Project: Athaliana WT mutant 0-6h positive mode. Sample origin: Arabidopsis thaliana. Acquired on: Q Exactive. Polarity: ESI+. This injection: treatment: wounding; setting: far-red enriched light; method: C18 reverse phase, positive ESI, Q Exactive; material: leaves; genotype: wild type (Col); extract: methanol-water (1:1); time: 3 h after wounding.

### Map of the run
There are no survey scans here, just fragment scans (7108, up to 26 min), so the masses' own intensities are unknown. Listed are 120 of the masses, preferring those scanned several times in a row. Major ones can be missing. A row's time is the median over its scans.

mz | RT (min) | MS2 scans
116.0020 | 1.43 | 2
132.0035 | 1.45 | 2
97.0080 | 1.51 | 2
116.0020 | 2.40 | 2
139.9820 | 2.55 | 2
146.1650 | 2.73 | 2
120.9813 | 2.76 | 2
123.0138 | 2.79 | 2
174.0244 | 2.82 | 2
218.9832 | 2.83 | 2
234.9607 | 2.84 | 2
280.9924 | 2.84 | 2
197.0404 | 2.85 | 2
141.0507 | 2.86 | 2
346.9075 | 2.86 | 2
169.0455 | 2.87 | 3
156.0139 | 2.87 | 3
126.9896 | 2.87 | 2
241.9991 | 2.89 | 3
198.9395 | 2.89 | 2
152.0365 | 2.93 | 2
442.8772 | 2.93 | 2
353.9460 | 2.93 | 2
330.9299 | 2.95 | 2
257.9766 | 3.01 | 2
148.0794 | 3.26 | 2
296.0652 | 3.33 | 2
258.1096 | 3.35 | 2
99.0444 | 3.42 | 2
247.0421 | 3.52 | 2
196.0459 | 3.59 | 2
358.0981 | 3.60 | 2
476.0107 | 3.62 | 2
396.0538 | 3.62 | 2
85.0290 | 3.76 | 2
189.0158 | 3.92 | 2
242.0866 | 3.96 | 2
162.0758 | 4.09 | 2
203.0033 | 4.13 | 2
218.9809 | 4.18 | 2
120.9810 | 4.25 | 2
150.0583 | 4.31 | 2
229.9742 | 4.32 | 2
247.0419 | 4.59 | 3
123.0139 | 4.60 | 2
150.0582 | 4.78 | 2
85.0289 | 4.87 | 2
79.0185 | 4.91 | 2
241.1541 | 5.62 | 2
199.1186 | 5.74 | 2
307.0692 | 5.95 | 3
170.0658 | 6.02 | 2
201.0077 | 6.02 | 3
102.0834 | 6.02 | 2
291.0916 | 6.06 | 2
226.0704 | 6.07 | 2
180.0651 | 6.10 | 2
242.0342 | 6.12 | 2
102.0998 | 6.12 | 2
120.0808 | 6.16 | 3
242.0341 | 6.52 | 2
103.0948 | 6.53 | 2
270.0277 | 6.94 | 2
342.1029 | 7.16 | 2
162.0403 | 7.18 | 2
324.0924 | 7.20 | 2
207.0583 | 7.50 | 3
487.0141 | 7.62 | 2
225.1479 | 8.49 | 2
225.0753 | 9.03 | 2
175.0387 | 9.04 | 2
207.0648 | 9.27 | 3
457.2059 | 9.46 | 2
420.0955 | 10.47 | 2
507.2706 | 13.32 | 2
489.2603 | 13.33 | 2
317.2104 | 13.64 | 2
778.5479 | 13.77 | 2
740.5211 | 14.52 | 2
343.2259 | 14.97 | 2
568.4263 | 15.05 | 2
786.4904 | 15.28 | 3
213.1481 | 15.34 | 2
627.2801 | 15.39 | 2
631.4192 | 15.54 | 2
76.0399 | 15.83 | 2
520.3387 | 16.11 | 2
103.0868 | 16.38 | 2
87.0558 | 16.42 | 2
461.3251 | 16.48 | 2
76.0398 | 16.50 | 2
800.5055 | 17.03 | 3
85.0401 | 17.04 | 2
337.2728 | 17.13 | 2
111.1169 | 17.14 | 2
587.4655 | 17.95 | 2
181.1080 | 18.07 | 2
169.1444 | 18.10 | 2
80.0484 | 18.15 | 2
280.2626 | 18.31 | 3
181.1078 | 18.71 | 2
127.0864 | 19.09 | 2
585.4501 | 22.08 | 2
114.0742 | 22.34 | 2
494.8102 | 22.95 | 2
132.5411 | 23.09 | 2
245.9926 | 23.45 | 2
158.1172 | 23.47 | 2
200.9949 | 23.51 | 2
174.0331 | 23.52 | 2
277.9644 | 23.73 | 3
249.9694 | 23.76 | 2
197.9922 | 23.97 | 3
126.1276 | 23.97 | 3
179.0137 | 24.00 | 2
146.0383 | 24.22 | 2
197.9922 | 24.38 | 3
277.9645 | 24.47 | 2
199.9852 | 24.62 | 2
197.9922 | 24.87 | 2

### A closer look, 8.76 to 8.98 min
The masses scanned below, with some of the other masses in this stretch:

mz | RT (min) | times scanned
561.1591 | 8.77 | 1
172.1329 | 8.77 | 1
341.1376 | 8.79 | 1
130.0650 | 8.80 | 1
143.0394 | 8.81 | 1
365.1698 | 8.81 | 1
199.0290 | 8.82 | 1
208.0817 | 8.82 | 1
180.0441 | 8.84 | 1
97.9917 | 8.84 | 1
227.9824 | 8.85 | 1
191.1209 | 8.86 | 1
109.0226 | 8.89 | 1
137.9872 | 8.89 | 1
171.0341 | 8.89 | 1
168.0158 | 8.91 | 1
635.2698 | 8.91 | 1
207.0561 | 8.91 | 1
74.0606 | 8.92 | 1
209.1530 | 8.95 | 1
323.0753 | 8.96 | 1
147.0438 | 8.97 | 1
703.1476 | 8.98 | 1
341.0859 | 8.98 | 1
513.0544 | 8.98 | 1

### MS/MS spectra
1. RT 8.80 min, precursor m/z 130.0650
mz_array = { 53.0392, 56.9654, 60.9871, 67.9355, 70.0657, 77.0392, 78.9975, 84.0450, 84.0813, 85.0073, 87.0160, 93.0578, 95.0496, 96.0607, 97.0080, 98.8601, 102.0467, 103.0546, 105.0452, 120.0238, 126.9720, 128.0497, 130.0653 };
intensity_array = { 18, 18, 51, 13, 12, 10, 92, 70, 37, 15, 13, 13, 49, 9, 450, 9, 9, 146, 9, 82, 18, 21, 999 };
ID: Composition C9H8N+; not identified further.

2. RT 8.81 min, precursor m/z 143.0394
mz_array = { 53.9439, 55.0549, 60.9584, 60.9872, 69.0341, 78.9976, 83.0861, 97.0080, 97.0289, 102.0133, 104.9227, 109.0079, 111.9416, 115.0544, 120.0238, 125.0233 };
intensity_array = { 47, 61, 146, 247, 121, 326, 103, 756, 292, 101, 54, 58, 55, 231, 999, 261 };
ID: Fragments with one fitting formula: 69.0341 C4H5O+, 55.0549 C4H7+. No confident formula. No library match.

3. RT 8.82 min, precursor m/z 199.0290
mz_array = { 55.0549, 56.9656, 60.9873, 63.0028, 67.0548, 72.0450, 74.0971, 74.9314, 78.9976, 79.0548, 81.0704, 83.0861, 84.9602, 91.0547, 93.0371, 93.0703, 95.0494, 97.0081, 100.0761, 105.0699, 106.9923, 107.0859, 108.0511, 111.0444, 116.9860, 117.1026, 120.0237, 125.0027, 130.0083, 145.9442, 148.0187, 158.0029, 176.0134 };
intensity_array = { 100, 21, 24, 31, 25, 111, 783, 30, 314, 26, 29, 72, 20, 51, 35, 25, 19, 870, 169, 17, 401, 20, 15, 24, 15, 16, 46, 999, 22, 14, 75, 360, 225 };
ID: Fragments with one fitting formula: 91.0547 C7H7+, 72.0450 C3H6NO+, 55.0549 C4H7+. No confident formula. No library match.

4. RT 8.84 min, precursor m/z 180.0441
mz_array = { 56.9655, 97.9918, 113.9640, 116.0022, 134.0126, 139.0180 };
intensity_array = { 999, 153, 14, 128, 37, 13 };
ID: Reads as calcium adduct ion (CaC6H10N3O+). Estimated probability 0.90.

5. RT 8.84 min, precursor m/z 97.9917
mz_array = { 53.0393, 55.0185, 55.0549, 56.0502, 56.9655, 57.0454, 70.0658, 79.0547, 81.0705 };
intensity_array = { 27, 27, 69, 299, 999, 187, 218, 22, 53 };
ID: No confident formula. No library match.

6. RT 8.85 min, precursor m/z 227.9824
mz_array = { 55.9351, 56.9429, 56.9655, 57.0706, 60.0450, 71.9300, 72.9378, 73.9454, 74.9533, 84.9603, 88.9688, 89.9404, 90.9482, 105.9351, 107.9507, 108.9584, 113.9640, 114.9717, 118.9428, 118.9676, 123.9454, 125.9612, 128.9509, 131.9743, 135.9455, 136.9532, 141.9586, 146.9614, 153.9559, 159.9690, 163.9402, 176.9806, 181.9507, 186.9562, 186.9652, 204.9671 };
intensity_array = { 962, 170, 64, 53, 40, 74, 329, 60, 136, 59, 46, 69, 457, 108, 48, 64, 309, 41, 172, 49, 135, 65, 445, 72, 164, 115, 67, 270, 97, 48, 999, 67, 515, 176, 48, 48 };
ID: Likely inorganic or metal-containing ion. Estimated probability 0.80.

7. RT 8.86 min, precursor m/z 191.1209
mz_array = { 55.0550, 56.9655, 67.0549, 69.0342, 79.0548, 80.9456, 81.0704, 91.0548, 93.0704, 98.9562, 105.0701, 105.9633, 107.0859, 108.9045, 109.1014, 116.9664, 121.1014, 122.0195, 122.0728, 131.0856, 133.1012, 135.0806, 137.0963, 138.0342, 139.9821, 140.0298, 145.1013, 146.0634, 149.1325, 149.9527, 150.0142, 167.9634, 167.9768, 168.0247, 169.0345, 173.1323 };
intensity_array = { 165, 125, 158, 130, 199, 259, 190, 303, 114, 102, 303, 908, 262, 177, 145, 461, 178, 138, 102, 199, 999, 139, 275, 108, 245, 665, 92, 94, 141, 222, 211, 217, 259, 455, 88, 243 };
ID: Tentative composition C8H19N2OS+. Another ion of the same compound would help confirm this. Some main peaks are unassigned, so the spectrum may be mixed.

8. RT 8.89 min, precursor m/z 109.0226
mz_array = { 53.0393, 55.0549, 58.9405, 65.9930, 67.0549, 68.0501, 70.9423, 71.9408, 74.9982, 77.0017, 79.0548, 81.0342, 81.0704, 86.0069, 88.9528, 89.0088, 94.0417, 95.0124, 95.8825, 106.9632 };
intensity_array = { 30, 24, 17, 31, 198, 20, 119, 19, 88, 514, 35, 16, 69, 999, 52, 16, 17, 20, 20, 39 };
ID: No confident formula. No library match.

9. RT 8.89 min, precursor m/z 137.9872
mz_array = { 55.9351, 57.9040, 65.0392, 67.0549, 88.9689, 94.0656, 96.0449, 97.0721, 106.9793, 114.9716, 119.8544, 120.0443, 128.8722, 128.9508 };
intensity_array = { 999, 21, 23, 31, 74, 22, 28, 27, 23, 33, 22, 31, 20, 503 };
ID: Likely inorganic or metal-containing ion. Estimated probability 0.80.

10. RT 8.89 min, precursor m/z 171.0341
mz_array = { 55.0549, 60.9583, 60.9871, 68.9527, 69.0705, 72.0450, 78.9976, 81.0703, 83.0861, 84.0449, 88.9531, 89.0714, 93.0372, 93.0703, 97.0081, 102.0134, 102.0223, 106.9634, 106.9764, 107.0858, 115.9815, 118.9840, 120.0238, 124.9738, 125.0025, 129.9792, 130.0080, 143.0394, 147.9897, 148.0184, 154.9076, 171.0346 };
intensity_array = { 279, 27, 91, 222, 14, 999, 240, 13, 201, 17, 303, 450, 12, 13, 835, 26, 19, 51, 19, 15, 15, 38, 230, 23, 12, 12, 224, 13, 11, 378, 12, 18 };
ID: Fragments with one fitting formula: 55.0549 C4H7+. No confident formula. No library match.

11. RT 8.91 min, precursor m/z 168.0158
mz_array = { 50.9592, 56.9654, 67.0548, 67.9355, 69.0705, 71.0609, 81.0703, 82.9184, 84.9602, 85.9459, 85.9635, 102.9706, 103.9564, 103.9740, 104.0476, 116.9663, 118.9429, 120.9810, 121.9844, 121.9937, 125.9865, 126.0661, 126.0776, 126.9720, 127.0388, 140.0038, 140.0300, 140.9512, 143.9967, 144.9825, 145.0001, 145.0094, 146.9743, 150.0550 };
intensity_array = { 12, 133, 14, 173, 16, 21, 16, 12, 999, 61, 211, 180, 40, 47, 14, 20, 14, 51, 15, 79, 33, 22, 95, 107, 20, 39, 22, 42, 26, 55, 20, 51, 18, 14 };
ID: Likely inorganic or metal-containing ion. Estimated probability 0.80.

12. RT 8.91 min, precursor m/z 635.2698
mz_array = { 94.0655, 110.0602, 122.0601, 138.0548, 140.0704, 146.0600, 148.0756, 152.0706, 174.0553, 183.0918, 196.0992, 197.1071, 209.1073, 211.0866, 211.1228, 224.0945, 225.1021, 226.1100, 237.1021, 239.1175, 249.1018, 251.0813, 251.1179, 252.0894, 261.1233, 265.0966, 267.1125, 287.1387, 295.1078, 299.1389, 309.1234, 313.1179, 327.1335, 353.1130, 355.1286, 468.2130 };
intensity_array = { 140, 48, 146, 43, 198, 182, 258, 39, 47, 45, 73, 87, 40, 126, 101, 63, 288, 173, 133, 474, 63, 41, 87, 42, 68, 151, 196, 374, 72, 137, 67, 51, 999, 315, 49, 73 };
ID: Tentative composition C33H39N4O9+. Another ion of the same compound would help confirm this. Estimated probability 0.63.
Assigned peaks:
- 94.0655 C6H8N+
- 110.0602 C6H8NO+
- 122.0601 C7H8NO+
- 138.0548 C7H8NO2+
- 140.0704 C7H10NO2+
- 146.0600 C9H8NO+
- 148.0756 C9H10NO+
- 174.0553 C10H8NO2+
- 183.0918 C12H11N2+
- 197.1071 C13H13N2+
- 211.0866 C13H11N2O+
- 211.1228 C14H15N2+
- 225.1021 C14H13N2O+
- 226.1100 C14H14N2O+•
- 237.1021 C15H13N2O+
- 251.1179 C16H15N2O+
- 261.1233 C14H17N2O3+
- 295.1078 C17H15N2O3+
- 299.1389 C17H19N2O3+
- 309.1234 C18H17N2O3+
- 327.1335 C15H21NO7+•
- 353.1130 C19H17N2O5+
- 468.2130 C25H30N3O6+ (loss of C8H9NO3)

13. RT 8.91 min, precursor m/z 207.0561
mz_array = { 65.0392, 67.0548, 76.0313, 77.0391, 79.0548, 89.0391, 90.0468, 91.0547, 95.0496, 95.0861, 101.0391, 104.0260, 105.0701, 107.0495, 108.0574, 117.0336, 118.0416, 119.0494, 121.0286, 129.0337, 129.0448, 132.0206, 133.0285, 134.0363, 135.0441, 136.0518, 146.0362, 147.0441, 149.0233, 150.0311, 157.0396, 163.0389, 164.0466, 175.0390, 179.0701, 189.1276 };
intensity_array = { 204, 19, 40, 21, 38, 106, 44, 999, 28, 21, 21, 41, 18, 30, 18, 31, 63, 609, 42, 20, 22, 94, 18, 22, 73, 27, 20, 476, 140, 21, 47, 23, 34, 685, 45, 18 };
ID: Fragments with one fitting formula: 91.0547 C7H7+, 89.0391 C7H5+, 65.0392 C5H5+. Commonly read as 91.0547 (benzyl or tropylium), though other structures fit. No confident formula. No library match.

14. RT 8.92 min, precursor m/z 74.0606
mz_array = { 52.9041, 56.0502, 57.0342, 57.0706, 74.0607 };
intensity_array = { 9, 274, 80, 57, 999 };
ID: Tentative composition C3H8NO+. Estimated probability 0.89.
Chance of each structure for C3H7NO [M+H]+:
- 2-aminoprop-2-en-1-ol, C=C(N)CO, p=15%
- N-Methylacetamide, CNC(C)=O, p=11%
- Propanamide, CCC(N)=O, p=9%
- 3-aminoprop-2-en-1-ol, NC=CCO, p=8%
- Aminoacetone, CC(=O)CN, p=7%
- something else, p=50%
Assigned peaks:
- 56.0502 C3H6N+ (loss of H2O)
- 57.0342 C3H5O+ (loss of NH3)
- 74.0607 precursor

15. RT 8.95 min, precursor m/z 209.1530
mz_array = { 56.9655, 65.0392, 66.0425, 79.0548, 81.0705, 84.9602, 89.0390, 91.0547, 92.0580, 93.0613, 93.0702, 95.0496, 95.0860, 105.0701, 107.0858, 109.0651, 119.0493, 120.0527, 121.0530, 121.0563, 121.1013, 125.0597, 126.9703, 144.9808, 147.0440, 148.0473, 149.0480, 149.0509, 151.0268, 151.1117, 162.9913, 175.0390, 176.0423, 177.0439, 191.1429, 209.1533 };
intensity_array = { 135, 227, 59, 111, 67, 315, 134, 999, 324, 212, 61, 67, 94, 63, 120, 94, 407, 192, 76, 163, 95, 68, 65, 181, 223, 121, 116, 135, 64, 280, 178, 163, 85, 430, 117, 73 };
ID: Ion C13H21O2+, likely [M+H]+ of C13H20O2; structure open. Some main peaks are unassigned, so the spectrum may be mixed.

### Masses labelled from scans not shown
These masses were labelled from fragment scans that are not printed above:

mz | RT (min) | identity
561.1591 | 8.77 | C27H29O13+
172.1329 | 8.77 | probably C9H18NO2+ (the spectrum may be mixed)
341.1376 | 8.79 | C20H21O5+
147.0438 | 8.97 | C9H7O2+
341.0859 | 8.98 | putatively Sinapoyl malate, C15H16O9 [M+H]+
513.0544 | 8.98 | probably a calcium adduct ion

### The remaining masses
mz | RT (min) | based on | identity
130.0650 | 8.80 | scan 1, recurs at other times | probably C9H8N+ (perhaps background, or a peak's tail)
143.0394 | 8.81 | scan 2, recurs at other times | unknown (perhaps background, or a peak's tail)
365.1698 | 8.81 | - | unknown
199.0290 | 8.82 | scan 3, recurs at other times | unknown (perhaps background, or a peak's tail)
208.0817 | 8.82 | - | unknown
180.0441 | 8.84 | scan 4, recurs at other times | probably a calcium adduct ion (perhaps background, or a peak's tail)
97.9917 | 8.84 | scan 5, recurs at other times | unknown (perhaps background, or a peak's tail)
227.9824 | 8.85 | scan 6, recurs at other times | probably an inorganic or metal-containing ion (perhaps background, or a peak's tail)
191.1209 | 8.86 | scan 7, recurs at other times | tentatively C8H19N2OS+ (the spectrum may be mixed) (perhaps background, or a peak's tail)
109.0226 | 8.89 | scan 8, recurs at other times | unknown (perhaps background, or a peak's tail)
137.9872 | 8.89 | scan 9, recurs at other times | probably an inorganic or metal-containing ion (perhaps background, or a peak's tail)
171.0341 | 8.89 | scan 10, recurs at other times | unknown (perhaps background, or a peak's tail)
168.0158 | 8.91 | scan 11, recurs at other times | probably an inorganic or metal-containing ion (perhaps background, or a peak's tail)
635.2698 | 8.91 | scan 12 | tentatively C33H39N4O9+
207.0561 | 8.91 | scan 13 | unknown
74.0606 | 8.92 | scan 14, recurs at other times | tentatively C3H8NO+ (perhaps background, or a peak's tail)
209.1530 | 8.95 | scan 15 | probably C13H20O2 [M+H]+ (the spectrum may be mixed)
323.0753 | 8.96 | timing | probably [M+H-H2O]+ of the molecule that gives 341.0859 (putatively Sinapoyl malate)
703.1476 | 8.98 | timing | probably [2M+Na]+ of the molecule that gives 341.0859 (putatively Sinapoyl malate)

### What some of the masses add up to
- At 8.98 min, 3 masses probably come from one molecule, putatively Sinapoyl malate (C15H16O9): 341.0859 [M+H]+, 323.0753 [M+H-H2O]+ and 703.1476 [2M+Na]+.